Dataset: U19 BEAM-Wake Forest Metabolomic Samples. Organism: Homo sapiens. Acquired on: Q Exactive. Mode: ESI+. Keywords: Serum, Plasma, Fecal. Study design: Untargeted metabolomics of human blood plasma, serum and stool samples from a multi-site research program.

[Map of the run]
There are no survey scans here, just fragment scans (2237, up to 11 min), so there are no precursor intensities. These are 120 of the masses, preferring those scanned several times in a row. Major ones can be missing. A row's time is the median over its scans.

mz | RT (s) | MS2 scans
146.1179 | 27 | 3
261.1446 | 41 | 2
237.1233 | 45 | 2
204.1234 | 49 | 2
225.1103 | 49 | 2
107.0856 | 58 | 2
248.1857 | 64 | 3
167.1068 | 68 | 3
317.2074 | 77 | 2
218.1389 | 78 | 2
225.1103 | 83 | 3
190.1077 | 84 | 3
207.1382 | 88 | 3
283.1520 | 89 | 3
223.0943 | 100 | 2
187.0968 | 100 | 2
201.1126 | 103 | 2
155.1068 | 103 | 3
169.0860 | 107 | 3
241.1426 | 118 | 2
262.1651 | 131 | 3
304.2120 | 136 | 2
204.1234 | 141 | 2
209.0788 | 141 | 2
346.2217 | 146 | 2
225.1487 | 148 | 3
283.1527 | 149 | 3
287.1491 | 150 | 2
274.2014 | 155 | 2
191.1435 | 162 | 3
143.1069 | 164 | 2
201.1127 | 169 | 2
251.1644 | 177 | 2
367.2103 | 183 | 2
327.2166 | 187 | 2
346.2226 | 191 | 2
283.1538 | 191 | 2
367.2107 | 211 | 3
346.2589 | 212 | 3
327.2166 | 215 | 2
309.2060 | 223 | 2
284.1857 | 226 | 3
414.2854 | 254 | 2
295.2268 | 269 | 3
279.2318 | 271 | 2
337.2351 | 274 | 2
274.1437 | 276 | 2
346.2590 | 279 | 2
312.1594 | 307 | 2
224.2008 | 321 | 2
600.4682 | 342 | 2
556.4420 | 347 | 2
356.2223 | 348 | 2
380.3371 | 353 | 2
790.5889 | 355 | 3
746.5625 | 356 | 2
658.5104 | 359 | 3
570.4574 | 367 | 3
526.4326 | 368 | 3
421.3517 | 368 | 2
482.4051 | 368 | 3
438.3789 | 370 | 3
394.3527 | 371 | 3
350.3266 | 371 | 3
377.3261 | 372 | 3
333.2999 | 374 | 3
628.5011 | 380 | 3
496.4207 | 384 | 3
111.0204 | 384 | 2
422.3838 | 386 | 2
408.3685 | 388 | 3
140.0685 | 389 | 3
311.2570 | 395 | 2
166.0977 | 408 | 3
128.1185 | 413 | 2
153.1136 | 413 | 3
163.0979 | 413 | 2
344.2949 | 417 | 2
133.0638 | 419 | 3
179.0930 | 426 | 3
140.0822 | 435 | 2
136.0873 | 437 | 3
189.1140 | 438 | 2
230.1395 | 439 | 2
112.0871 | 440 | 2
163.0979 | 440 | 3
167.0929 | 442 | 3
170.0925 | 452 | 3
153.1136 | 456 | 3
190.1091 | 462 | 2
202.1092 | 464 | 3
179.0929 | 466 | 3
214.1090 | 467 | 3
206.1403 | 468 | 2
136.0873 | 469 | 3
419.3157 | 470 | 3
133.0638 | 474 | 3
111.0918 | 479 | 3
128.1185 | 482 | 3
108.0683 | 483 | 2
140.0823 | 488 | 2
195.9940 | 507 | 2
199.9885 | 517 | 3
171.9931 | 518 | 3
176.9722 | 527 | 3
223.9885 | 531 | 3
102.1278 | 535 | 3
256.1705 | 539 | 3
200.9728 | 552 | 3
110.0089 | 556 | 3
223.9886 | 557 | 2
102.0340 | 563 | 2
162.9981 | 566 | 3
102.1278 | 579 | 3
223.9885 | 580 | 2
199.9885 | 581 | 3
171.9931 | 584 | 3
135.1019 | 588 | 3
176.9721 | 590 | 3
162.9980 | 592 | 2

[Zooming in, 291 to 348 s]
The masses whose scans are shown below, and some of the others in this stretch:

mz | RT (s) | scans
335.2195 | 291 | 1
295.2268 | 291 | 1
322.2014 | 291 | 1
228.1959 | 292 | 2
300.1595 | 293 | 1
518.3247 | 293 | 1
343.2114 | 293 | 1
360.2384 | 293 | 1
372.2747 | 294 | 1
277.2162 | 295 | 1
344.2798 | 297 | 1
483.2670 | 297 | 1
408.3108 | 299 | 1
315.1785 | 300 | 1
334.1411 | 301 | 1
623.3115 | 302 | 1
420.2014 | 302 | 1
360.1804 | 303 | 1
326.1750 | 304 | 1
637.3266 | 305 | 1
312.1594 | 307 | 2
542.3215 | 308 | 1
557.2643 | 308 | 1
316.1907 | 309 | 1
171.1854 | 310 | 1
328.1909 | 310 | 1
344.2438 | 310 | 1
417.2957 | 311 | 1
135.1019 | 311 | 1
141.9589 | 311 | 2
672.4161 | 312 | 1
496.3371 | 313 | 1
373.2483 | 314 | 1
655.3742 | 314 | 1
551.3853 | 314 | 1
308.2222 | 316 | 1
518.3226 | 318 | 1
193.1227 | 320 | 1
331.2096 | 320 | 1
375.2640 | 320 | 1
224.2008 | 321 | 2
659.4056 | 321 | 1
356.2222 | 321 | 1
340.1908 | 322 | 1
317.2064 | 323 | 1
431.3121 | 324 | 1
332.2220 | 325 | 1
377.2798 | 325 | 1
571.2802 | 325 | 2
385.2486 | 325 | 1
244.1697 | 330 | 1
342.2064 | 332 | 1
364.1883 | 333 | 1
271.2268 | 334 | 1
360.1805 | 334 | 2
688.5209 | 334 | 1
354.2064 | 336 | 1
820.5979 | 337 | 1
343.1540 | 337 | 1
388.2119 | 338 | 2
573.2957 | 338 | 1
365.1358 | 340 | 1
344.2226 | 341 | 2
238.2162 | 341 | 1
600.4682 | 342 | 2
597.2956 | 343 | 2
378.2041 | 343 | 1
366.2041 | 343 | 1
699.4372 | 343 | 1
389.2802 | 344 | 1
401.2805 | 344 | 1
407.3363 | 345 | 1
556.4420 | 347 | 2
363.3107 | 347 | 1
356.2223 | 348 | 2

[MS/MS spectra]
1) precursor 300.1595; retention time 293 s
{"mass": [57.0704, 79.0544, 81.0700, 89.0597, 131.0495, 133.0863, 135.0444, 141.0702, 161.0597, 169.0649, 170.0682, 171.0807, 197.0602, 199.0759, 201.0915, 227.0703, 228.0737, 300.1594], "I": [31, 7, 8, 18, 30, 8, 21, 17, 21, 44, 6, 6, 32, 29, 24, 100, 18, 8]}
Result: Composition C18H22NO3+; not identified further. Estimated probability 1.00.
Peak formulas, by exact mass:
- 57.0704 C4H9+
- 79.0544 C6H7+
- 81.0700 C6H9+
- 131.0495 C9H7O+ (loss of C9H15NO2)
- 135.0444 C8H7O2+ (loss of C10H15NO)
- 141.0702 C11H9+ (loss of C7H13NO3)
- 161.0597 C10H9O2+ (loss of C8H13NO)
- 169.0649 C12H9O+ (loss of C6H13NO2)
- 171.0807 C12H11O+ (loss of C6H11NO2)
- 197.0602 C13H9O2+ (loss of C5H13NO)
- 199.0759 C13H11O2+ (loss of C5H11NO)
- 201.0915 C13H13O2+ (loss of C5H9NO)
- 227.0703 C14H11O3+ (loss of C4H11N)
- 300.1594 C18H22NO3+ (precursor)

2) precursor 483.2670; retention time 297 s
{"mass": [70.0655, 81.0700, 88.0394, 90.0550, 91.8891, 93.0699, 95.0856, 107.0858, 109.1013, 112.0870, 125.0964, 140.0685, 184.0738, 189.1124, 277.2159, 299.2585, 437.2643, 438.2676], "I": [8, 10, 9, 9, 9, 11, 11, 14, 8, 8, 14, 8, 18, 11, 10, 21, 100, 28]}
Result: Low-mass fragments fit 125.0964 C8H13O+, 112.0870 C5H10N3+, 109.1013 C8H13+, 107.0858 C8H11+, 95.0856 C7H11+, 93.0699 C7H9+, 90.0550 C3H8NO2+, 88.0394 C3H6NO2+, 81.0700 C6H9+, 70.0655 C4H8N+. No formula scored well. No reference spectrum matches.

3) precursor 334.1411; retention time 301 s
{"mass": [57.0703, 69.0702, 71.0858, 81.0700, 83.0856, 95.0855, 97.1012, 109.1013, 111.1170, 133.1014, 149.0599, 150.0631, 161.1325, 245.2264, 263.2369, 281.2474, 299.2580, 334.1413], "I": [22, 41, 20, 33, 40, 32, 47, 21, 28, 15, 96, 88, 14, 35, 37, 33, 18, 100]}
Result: Tentatively Piperettine, O=C(C=CC=CC=Cc1ccc2c(c1)OCO2)N1CCCCC1 (C19H21NO3, [M+Na]+). Estimated probability 0.66. Class: Benzodioxoles. This ion alone may not settle the call.
Peak formulas, by exact mass:
- 57.0703 C4H9+
- 69.0702 C5H9+
- 71.0858 C5H11+
- 81.0700 C6H9+
- 83.0856 C6H11+
- 95.0855 C7H11+
- 97.1012 C7H13+
- 109.1013 C8H13+
- 111.1170 C8H15+
- 133.1014 C10H13+
- 149.0599 C9H9O2+ (loss of C10H12NNaO)
- 161.1325 C12H17+ (loss of C7H4NNaO3)
- 334.1413 C19H21NNaO3+ (precursor)

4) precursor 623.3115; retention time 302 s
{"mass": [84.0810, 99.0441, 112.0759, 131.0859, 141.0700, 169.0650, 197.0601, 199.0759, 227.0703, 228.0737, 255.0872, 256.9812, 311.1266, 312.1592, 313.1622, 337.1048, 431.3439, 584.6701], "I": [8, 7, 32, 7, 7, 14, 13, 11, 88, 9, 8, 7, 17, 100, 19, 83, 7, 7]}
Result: Elutes with scan 3, and the two masses fit one molecule, C19H21NO3, as [M+Na]+ there and [2M+H]+ here. The ion is then C38H43N2O6+.
Peak formulas, by exact mass:
- 84.0810 C5H10N+
- 99.0441 C5H7O2+
- 112.0759 C6H10NO+
- 131.0859 C10H11+
- 141.0700 C11H9+
- 169.0650 C12H9O+
- 197.0601 C13H9O2+
- 199.0759 C13H11O2+
- 227.0703 C14H11O3+
- 255.0872 C12H15O6+
- 312.1592 C19H22NO3+

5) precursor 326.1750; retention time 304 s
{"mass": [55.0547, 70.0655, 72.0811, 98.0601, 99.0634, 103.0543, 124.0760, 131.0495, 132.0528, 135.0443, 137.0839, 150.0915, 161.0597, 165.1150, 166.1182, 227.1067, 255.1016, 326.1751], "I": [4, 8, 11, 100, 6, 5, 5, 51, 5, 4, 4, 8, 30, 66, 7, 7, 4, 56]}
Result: Composition C20H24NO3+; not identified further. Estimated probability 1.00.
Peak formulas, by exact mass:
- 55.0547 C4H7+
- 70.0655 C4H8N+
- 72.0811 C4H10N+
- 98.0601 C5H8NO+
- 103.0543 C8H7+
- 124.0760 C7H10NO+
- 131.0495 C9H7O+ (loss of C11H17NO2)
- 150.0915 C9H12NO+ (loss of C11H12O2)
- 161.0597 C10H9O2+ (loss of C10H15NO)
- 165.1150 C10H15NO+•
- 227.1067 C15H15O2+ (loss of C5H9NO)
- 326.1751 C20H24NO3+ (precursor)

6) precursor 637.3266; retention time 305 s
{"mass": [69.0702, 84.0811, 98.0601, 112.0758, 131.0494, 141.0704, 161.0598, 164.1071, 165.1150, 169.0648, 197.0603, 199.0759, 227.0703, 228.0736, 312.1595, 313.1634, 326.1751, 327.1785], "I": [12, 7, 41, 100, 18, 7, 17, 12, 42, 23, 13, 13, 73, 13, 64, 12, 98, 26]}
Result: Low-mass fragments fit 164.1071 C10H14NO+, 141.0704 C11H9+, 112.0758 C6H10NO+, 98.0601 C5H8NO+, 84.0811 C5H10N+, 69.0702 C5H9+. Tentative formulas, best first: C31H49N4O8S+, score 0.15. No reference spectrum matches.

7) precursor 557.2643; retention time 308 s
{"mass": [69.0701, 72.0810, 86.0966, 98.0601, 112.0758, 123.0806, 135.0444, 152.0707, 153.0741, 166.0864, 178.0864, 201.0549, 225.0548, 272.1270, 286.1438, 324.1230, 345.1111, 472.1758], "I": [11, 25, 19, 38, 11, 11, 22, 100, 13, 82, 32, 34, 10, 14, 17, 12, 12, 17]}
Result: Low-mass fragments fit 152.0707 C8H10NO2+, 123.0806 C8H11O+, 112.0758 C6H10NO+, 98.0601 C5H8NO+, 86.0966 C5H12N+, 72.0810 C4H10N+, 69.0701 C5H9+. Tentative formulas, best first: C33H37N2O6+, score 0.39. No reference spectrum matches.

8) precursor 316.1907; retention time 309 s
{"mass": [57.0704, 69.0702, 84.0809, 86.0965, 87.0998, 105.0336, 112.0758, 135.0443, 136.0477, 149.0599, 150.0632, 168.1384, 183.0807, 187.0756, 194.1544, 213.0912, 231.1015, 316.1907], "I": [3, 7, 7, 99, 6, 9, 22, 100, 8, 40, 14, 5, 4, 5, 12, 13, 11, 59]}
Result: Tentative: piperettine (C19H25NO3, [M+H]+), O=C(CCCCC=Cc1ccc2c(c1)OCO2)N1CCCCC1, or a close isomer.
Peak formulas, by exact mass:
- 84.0809 C5H10N+
- 86.0965 C5H12N+
- 112.0758 C6H10NO+
- 135.0443 C8H7O2+ (loss of C11H19NO)
- 187.0756 C12H11O2+ (loss of C7H15NO)
- 194.1544 C12H20NO+ (loss of C7H6O2)
- 213.0912 C14H13O2+ (loss of C5H13NO)
- 231.1015 C14H15O3+ (loss of C5H11N)
- 316.1907 C19H26NO3+ (precursor)

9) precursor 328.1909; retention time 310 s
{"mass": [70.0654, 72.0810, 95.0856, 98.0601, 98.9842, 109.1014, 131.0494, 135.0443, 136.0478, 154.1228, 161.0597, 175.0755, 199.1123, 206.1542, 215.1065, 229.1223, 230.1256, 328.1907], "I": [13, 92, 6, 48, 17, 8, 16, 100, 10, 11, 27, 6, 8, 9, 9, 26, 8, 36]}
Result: Composition C20H26NO3+; not identified further. Estimated probability 1.00.
Peak formulas, by exact mass:
- 70.0654 C4H8N+
- 72.0810 C4H10N+
- 95.0856 C7H11+
- 98.0601 C5H8NO+
- 109.1014 C8H13+
- 131.0494 C9H7O+ (loss of C11H19NO2)
- 135.0443 C8H7O2+ (loss of C12H19NO)
- 154.1228 C9H16NO+ (loss of C11H10O2)
- 161.0597 C10H9O2+ (loss of C10H17NO)
- 175.0755 C11H11O2+ (loss of C9H15NO)
- 199.1123 C14H15O+ (loss of C6H11NO2)
- 206.1542 C13H20NO+ (loss of C7H6O2)
- 215.1065 C14H15O2+ (loss of C6H11NO)
- 229.1223 C15H17O2+ (loss of C5H9NO)
- 328.1907 C20H26NO3+ (precursor)

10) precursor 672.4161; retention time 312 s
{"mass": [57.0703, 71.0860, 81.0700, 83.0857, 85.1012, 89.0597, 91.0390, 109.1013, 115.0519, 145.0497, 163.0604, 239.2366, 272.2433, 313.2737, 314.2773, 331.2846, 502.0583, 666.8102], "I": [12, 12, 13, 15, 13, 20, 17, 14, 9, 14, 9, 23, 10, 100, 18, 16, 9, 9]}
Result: Tentative composition C31H62NO14+.
Peak formulas, by exact mass:
- 57.0703 C4H9+
- 71.0860 C5H11+
- 81.0700 C6H9+
- 83.0857 C6H11+
- 85.1012 C6H13+
- 89.0597 C4H9O2+
- 91.0390 C3H7O3+
- 109.1013 C8H13+
- 145.0497 C6H9O4+
- 163.0604 C6H11O5+
- 239.2366 C16H31O+
- 313.2737 C19H37O3+
- 331.2846 C19H39O4+

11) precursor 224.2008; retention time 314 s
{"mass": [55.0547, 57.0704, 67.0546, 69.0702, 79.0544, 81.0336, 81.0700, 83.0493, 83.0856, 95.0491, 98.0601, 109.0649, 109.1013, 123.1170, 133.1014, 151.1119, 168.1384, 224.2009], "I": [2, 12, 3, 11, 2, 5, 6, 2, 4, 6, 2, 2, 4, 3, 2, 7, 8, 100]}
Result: Level 2: Pellitorine | C14H25NO | [M+H]+ | CCCCCC=CC=CC(=O)NCC(C)C.
Peak formulas, by exact mass:
- 55.0547 C4H7+ (loss of C10H19NO)
- 57.0704 C4H9+ (loss of C10H17NO)
- 67.0546 C5H7+ (loss of C9H19NO)
- 69.0702 C5H9+ (loss of C9H17NO)
- 79.0544 C6H7+ (loss of C8H19NO)
- 81.0336 C5H5O+ (loss of C9H21N)
- 81.0700 C6H9+ (loss of C8H17NO)
- 83.0493 C5H7O+ (loss of C9H19N)
- 83.0856 C6H11+ (loss of C8H15NO)
- 95.0491 C6H7O+ (loss of C8H19N)
- 98.0601 C5H8NO+ (loss of C9H18)
- 109.0649 C7H9O+ (loss of C7H17N)
- 109.1013 C8H13+ (loss of C6H13NO)
- 123.1170 C9H15+ (piece *C=CC=CCCCCC)
- 151.1119 C10H15O+ (piece *C(=O)C=CC=CCCCCC)
- 168.1384 C10H18NO+ (loss of C4H8)
- 224.2009 C14H26NO+ (precursor)

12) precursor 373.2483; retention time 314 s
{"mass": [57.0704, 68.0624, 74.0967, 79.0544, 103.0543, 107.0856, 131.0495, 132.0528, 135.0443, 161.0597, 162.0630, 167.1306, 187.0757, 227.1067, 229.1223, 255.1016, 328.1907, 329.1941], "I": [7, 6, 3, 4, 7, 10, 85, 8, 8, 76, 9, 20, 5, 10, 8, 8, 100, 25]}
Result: Likely formula C22H32N2O3 ([M+H]+, ion C22H33N2O3+). Estimated probability 0.94.
Peak formulas, by exact mass:
- 57.0704 C4H9+
- 103.0543 C8H7+
- 107.0856 C8H11+
- 131.0495 C9H7O+
- 135.0443 C8H7O2+
- 161.0597 C10H9O2+
- 187.0757 C12H11O2+ (loss of C10H22N2O)
- 227.1067 C15H15O2+ (loss of C7H18N2O)
- 229.1223 C15H17O2+ (loss of C7H16N2O)
- 328.1907 C20H26NO3+ (loss of C2H7N)

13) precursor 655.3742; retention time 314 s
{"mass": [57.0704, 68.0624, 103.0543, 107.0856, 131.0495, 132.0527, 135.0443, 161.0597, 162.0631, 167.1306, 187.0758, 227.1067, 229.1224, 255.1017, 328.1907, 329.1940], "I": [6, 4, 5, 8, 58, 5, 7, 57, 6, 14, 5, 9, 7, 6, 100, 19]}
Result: Composition C40H51N2O6+; not identified further. Estimated probability 0.95.
Peak formulas, by exact mass:
- 57.0704 C4H9+
- 103.0543 C8H7+
- 107.0856 C8H11+
- 131.0495 C9H7O+
- 135.0443 C8H7O2+
- 161.0597 C10H9O2+
- 187.0758 C12H11O2+
- 227.1067 C15H15O2+
- 229.1224 C15H17O2+
- 255.1017 C16H15O3+
- 328.1907 C20H26NO3+

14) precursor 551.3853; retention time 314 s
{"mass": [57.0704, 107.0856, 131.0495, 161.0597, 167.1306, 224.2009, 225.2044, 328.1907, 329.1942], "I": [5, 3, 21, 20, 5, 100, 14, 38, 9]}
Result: Tentative formulas, best first: C34H51N2O4+, score 0.18. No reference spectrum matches.

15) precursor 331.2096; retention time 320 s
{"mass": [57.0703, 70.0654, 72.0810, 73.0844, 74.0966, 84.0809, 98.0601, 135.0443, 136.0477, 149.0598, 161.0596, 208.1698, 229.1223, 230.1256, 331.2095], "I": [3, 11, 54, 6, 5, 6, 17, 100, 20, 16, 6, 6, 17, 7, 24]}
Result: Low-mass fragments fit 98.0601 C5H8NO+, 84.0809 C5H10N+, 72.0810 C4H10N+, 70.0654 C4H8N+. No formula scored well. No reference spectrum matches.

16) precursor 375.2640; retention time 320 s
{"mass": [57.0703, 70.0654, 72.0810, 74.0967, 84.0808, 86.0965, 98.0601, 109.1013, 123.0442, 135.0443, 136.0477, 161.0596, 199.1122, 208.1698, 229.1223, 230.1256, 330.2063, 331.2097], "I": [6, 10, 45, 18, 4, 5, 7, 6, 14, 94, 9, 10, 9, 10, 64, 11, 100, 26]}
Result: Composition C22H35N2O3+; not identified further. Estimated probability 0.95. Class: Benzodioxoles.
Peak formulas, by exact mass:
- 57.0703 C4H9+
- 70.0654 C4H8N+
- 72.0810 C4H10N+
- 74.0967 C4H12N+
- 84.0808 C5H10N+
- 86.0965 C5H12N+
- 98.0601 C5H8NO+
- 109.1013 C8H13+
- 123.0442 C7H7O2+
- 135.0443 C8H7O2+
- 161.0596 C10H9O2+
- 199.1122 C14H15O+ (loss of C8H20N2O2)
- 208.1698 C13H22NO+ (loss of C9H13NO2)
- 229.1223 C15H17O2+ (loss of C7H18N2O)
- 330.2063 C20H28NO3+ (loss of C2H7N)

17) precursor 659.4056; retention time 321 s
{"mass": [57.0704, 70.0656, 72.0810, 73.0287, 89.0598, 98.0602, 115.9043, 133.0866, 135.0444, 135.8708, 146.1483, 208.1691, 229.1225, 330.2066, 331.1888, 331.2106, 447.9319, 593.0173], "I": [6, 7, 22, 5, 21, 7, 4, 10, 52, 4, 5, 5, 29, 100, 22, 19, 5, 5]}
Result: Composition C40H55N2O6+; not identified further. Estimated probability 0.94.
Peak formulas, by exact mass:
- 57.0704 C4H9+
- 70.0656 C4H8N+
- 72.0810 C4H10N+
- 73.0287 C3H5O2+
- 98.0602 C5H8NO+
- 135.0444 C8H7O2+
- 208.1691 C13H22NO+
- 229.1225 C15H17O2+
- 330.2066 C20H28NO3+

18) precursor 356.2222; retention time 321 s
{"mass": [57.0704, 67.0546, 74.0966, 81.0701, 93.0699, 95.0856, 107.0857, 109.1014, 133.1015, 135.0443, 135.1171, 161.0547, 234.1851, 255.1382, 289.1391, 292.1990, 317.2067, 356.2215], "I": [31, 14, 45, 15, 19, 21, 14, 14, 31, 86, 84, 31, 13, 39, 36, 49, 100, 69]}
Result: Tentative composition C22H30NO3+. This ion alone may not settle the call. Estimated probability 0.66.
Peak formulas, by exact mass:
- 57.0704 C4H9+
- 67.0546 C5H7+
- 74.0966 C4H12N+
- 81.0701 C6H9+
- 93.0699 C7H9+
- 95.0856 C7H11+
- 107.0857 C8H11+
- 109.1014 C8H13+
- 133.1015 C10H13+
- 135.0443 C8H7O2+
- 135.1171 C10H15+
- 234.1851 C15H24NO+ (loss of C7H6O2)
- 255.1382 C17H19O2+ (loss of C5H11NO)
- 356.2215 C22H30NO3+ (precursor)

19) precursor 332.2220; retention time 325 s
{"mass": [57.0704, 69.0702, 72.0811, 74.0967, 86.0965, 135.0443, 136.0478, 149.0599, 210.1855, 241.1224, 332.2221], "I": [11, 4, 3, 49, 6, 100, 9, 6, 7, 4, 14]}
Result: Composition C20H30NO3+; not identified further. Estimated probability 1.00. Class: Benzodioxoles.
Peak formulas, by exact mass:
- 57.0704 C4H9+
- 74.0967 C4H12N+
- 86.0965 C5H12N+
- 135.0443 C8H7O2+ (loss of C12H23NO)
- 149.0599 C9H9O2+ (loss of C11H21NO)
- 210.1855 C13H24NO+ (loss of C7H6O2)
- 332.2221 C20H30NO3+ (precursor)

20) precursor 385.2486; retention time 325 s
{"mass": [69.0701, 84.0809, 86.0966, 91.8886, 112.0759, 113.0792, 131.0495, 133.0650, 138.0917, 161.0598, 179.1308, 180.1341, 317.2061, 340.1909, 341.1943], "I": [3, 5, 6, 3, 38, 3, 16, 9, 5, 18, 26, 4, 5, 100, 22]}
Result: Likely formula C23H32N2O3 ([M+H]+, ion C23H33N2O3+). Estimated probability 0.96.
Peak formulas, by exact mass:
- 84.0809 C5H10N+
- 86.0966 C5H12N+
- 112.0759 C6H10NO+
- 131.0495 C9H7O+
- 133.0650 C9H9O+
- 138.0917 C8H12NO+
- 161.0598 C10H9O2+
- 179.1308 C11H17NO+•
- 340.1909 C21H26NO3+ (loss of C2H7N)

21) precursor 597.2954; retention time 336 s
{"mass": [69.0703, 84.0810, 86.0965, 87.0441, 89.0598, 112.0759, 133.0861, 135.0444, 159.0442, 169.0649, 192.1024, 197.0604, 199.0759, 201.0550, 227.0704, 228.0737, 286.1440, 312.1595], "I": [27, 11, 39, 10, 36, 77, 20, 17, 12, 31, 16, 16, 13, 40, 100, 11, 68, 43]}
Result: Likely formula C36H40N2O6 ([M+H]+, ion C36H41N2O6+). Estimated probability 0.98.
Peak formulas, by exact mass:
- 69.0703 C5H9+
- 84.0810 C5H10N+
- 86.0965 C5H12N+
- 87.0441 C4H7O2+
- 112.0759 C6H10NO+
- 135.0444 C8H7O2+
- 159.0442 C10H7O2+
- 169.0649 C12H9O+
- 192.1024 C11H14NO2+
- 197.0604 C13H9O2+
- 199.0759 C13H11O2+
- 201.0550 C12H9O3+
- 227.0704 C14H11O3+
- 286.1440 C17H20NO3+
- 312.1595 C19H22NO3+

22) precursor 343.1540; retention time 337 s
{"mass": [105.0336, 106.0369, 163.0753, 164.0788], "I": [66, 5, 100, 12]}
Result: Tentatively Di(propylene glycol) dibenzoate, CC(COCC(C)OC(=O)c1ccccc1)OC(=O)c1ccccc1 (C20H22O5, [M+H]+). Estimated probability 0.61. Class: Benzene and substituted derivatives.
Peak formulas, by exact mass:
- 105.0336 C7H5O+
- 163.0753 C10H11O2+ (loss of C10H12O3)
Chance of each structure for C20H22O5 [M+H]+:
- Di(propylene glycol) dibenzoate, CC(COCC(C)OC(=O)c1ccccc1)OC(=O)c1ccccc1: 0.61
- 2-(2-benzoyloxypropoxy)propyl benzoate, CC(COC(=O)c1ccccc1)OCC(C)OC(=O)c1ccccc1: 0.11
- 3-(3-benzoyloxypropoxy)propyl benzoate, O=C(OCCCOCCCOC(=O)c1ccccc1)c1ccccc1: 0.10
- 2-(1-benzoyloxypropan-2-yloxy)propyl benzoate, CC(COC(=O)c1ccccc1)OC(C)COC(=O)c1ccccc1: 0.09
- not listed: 0.09

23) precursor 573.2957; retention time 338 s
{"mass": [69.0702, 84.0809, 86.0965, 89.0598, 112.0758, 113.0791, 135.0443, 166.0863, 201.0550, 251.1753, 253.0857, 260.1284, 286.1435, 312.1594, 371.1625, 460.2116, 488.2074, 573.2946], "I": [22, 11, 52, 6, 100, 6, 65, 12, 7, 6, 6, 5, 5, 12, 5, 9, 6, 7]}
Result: Likely formula C34H40N2O6 ([M+H]+, ion C34H41N2O6+). Estimated probability 0.97.
Peak formulas, by exact mass:
- 69.0702 C5H9+
- 84.0809 C5H10N+
- 86.0965 C5H12N+
- 112.0758 C6H10NO+
- 135.0443 C8H7O2+
- 166.0863 C9H12NO2+
- 201.0550 C12H9O3+
- 251.1753 C14H23N2O2+
- 253.0857 C16H13O3+
- 260.1284 C15H18NO3+
- 286.1435 C17H20NO3+
- 312.1594 C19H22NO3+
- 460.2116 C28H30NO5+ (loss of C6H11NO)
- 488.2074 C29H30NO6+ (loss of C5H11N)
- 573.2946 C34H41N2O6+ (precursor)

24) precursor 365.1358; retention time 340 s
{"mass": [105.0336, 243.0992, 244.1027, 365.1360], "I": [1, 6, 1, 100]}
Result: Elutes with scan 22, and together they fit one molecule, C20H22O5, as [M+H]+ there and [M+Na]+ here. So this ion is probably C20H22NaO5+.
Peak formulas, by exact mass:
- 105.0336 C7H5O+
- 243.0992 C13H16NaO3+ (loss of C7H6O2)
- 365.1360 C20H22NaO5+ (precursor)

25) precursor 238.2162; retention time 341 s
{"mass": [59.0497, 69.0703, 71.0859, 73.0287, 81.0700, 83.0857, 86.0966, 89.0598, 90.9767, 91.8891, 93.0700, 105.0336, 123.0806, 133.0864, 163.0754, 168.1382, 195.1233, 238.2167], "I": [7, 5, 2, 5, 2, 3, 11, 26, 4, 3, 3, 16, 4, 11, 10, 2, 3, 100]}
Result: Low-mass fragments fit 168.1382 C10H18NO+, 123.0806 C8H11O+, 93.0700 C7H9+, 86.0966 C5H12N+, 83.0857 C6H11+, 81.0700 C6H9+, 71.0859 C5H11+, 69.0703 C5H9+, 59.0497 C3H7O+. No formula scored well. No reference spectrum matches.

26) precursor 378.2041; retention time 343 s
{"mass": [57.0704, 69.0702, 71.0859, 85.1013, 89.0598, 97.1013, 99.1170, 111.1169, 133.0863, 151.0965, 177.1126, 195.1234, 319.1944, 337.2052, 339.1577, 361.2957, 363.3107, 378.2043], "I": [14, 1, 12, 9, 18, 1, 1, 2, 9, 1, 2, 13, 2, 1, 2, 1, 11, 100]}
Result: [M+Na]+ of C22H29NO3; a weak lead is CC(C)CNC(=O)C=CC=CC=CCCCCc1ccc2c(c1)OCO2 or something close to it. Estimated probability 0.51. Class: Benzodioxoles. This ion alone may not settle the call.
Peak formulas, by exact mass:
- 57.0704 C4H9+
- 69.0702 C5H9+
- 71.0859 C5H11+
- 85.1013 C6H13+
- 97.1013 C7H13+
- 99.1170 C7H15+
- 111.1169 C8H15+
- 319.1944 C22H25NO+•
- 378.2043 C22H29NNaO3+ (precursor)

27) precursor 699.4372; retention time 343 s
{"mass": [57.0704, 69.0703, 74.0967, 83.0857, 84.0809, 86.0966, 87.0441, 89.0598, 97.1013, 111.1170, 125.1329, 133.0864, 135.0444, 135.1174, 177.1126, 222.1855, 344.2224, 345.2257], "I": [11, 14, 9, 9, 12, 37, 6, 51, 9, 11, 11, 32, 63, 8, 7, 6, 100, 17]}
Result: Low-mass fragments fit 135.1174 C10H15+, 133.0864 C6H13O3+, 125.1329 C9H17+, 111.1170 C8H15+, 97.1013 C7H13+, 89.0598 C4H9O2+, 87.0441 C4H7O2+, 86.0966 C5H12N+, 84.0809 C5H10N+, 83.0857 C6H11+, 74.0967 C4H12N+, 69.0703 C5H9+, 57.0704 C4H9+. No formula scored well. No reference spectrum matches.

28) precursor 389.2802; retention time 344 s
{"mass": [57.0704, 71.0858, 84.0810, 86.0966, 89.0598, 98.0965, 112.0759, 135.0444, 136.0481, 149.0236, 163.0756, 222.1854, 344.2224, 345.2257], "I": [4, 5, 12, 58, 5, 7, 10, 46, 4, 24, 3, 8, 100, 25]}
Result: Likely formula C23H33NO3 ([M+NH4]+, ion C23H37N2O3+). Estimated probability 0.95.
Peak formulas, by exact mass:
- 71.0858 C5H11+
- 84.0810 C5H10N+
- 86.0966 C5H12N+
- 98.0965 C6H12N+
- 112.0759 C6H10NO+
- 135.0444 C8H7O2+
- 149.0236 C8H5O3+
- 222.1854 C14H24NO+ (loss of C9H13NO2)
- 344.2224 C21H30NO3+ (loss of C2H7N)
Chance of each structure for C23H33NO3 [M+NH4]+:
- 11-(1,3-benzodioxol-5-yl)-1-piperidin-1-ylundec-10-en-1-one, O=C(CCCCCCCCC=Cc1ccc2c(c1)OCO2)N1CCCCC1 (in silico): 0.21
- not listed: 0.79

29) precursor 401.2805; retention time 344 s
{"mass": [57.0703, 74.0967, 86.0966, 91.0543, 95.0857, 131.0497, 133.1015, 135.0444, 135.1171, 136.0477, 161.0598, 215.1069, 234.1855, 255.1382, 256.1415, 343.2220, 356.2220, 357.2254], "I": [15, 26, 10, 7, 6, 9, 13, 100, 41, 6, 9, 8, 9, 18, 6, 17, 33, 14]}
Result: Likely formula C24H36N2O3 ([M+H]+, ion C24H37N2O3+). Estimated probability 0.80.
Peak formulas, by exact mass:
- 57.0703 C4H9+
- 74.0967 C4H12N+
- 86.0966 C5H12N+
- 91.0543 C7H7+
- 95.0857 C7H11+
- 131.0497 C9H7O+
- 133.1015 C10H13+
- 135.0444 C8H7O2+
- 135.1171 C10H15+
- 161.0598 C10H9O2+
- 215.1069 C14H15O2+ (loss of C10H22N2O)
- 234.1855 C15H24NO+ (loss of C9H13NO2)
- 255.1382 C17H19O2+ (loss of C7H18N2O)
- 356.2220 C22H30NO3+ (loss of C2H7N)

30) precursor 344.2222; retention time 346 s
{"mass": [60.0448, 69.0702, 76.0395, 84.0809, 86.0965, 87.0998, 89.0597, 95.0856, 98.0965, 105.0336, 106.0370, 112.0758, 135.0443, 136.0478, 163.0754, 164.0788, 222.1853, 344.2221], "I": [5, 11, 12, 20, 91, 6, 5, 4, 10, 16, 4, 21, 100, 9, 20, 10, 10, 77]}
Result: Composition C21H30NO3+; not identified further. May be an in-source fragment. Estimated probability 1.00.
Peak formulas, by exact mass:
- 60.0448 C2H6NO+
- 69.0702 C5H9+
- 76.0395 C2H6NO2+
- 84.0809 C5H10N+
- 86.0965 C5H12N+
- 95.0856 C7H11+
- 98.0965 C6H12N+
- 105.0336 C7H5O+
- 112.0758 C6H10NO+
- 135.0443 C8H7O2+
- 163.0754 C10H11O2+ (loss of C11H19NO)
- 222.1853 C14H24NO+ (loss of C7H6O2)
- 344.2221 C21H30NO3+ (precursor)

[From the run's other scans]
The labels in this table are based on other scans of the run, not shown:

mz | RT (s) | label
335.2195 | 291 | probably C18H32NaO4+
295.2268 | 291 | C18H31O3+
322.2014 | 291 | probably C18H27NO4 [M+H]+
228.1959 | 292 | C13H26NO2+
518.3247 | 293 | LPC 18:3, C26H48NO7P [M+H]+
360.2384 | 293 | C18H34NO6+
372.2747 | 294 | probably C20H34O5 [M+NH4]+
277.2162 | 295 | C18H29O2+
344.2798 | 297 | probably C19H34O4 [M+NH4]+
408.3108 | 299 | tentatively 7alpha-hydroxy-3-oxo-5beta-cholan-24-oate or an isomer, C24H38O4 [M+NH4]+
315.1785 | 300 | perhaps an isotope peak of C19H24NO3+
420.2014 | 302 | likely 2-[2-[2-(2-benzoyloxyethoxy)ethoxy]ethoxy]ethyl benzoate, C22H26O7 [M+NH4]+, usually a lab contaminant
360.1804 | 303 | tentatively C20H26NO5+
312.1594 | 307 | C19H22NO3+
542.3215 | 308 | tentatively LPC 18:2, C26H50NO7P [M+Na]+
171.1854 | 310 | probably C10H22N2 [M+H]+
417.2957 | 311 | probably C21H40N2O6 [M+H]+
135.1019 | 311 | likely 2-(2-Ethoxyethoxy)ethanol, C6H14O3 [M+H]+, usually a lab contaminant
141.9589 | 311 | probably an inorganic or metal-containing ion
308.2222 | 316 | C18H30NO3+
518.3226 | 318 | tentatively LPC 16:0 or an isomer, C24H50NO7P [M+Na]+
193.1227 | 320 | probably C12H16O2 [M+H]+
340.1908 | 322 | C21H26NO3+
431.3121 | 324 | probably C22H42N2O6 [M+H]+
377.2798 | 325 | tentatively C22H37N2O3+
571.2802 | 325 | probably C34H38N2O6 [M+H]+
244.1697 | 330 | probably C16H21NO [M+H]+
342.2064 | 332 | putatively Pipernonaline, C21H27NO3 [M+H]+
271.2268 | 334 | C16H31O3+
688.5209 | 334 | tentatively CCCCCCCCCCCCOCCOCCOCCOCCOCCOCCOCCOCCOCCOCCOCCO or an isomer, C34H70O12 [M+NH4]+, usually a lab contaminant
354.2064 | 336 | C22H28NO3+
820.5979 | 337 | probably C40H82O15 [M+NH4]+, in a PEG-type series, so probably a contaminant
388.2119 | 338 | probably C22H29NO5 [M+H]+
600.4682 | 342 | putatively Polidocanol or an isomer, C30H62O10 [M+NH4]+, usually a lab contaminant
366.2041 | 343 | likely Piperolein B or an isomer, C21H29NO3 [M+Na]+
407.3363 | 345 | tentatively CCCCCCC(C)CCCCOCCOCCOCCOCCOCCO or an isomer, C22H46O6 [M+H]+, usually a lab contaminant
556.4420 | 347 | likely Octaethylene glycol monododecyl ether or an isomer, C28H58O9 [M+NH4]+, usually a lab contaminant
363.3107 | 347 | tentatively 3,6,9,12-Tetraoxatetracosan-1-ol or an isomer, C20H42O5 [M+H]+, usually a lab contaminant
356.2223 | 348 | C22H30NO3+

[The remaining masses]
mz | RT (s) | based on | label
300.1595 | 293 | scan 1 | C18H22NO3+
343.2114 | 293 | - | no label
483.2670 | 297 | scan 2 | no label
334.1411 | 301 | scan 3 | tentatively Piperettine, C19H21NO3 [M+Na]+
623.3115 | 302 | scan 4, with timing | probably [2M+H]+ of the molecule that gives 334.1411 (tentatively Piperettine)
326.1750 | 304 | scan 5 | C20H24NO3+
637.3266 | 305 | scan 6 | no label
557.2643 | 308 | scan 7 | no label
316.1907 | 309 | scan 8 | tentatively piperettine or an isomer, C19H25NO3 [M+H]+
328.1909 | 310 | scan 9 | C20H26NO3+
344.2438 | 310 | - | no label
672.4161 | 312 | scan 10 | tentatively C31H62NO14+
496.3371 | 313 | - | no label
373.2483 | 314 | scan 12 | probably C22H32N2O3 [M+H]+
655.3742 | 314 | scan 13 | C40H51N2O6+
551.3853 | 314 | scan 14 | no label
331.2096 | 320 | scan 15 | no label
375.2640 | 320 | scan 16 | C22H35N2O3+
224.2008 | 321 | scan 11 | putatively Pellitorine, C14H25NO [M+H]+
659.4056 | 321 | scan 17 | C40H55N2O6+
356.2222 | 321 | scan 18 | tentatively C22H30NO3+
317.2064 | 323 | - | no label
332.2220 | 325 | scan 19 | C20H30NO3+
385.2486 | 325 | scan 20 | probably C23H32N2O3 [M+H]+
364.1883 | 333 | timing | probably [M+Na]+ of the molecule that gives 342.2064 (putatively Pipernonaline)
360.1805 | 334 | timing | probably [M+NH4]+ of the molecule that gives 343.1540 (tentatively Di(propylene glycol) dibenzoate), usually a lab contaminant
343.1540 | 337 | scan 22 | tentatively Di(propylene glycol) dibenzoate, C20H22O5 [M+H]+, usually a lab contaminant
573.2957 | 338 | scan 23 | probably C34H40N2O6 [M+H]+
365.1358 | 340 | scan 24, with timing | probably [M+Na]+ of the molecule that gives 343.1540 (tentatively Di(propylene glycol) dibenzoate), usually a lab contaminant
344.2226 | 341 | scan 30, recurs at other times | C21H30NO3+ (perhaps background, or a peak's tail)
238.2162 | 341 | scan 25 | no label
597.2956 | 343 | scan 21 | probably C36H40N2O6 [M+H]+
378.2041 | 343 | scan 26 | tentatively CC(C)CNC(=O)C=CC=CC=CCCCCc1ccc2c(c1)OCO2 or an isomer, C22H29NO3 [M+Na]+
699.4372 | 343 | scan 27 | no label
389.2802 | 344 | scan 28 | probably C23H33NO3 [M+NH4]+
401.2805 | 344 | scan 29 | probably C24H36N2O3 [M+H]+

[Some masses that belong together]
- At 301 s, 2 masses probably come from one molecule, tentatively Piperettine (C19H21NO3): 334.1411 [M+Na]+ and 623.3115 [2M+H]+.
- At 332 s, 2 masses probably come from one molecule, putatively Pipernonaline (C21H27NO3): 342.2064 [M+H]+ and 364.1883 [M+Na]+.
- At 337 s, 3 masses probably come from one molecule, tentatively Di(propylene glycol) dibenzoate (C20H22O5), usually a lab contaminant: 343.1540 [M+H]+, 365.1358 [M+Na]+ and 360.1805 [M+NH4]+.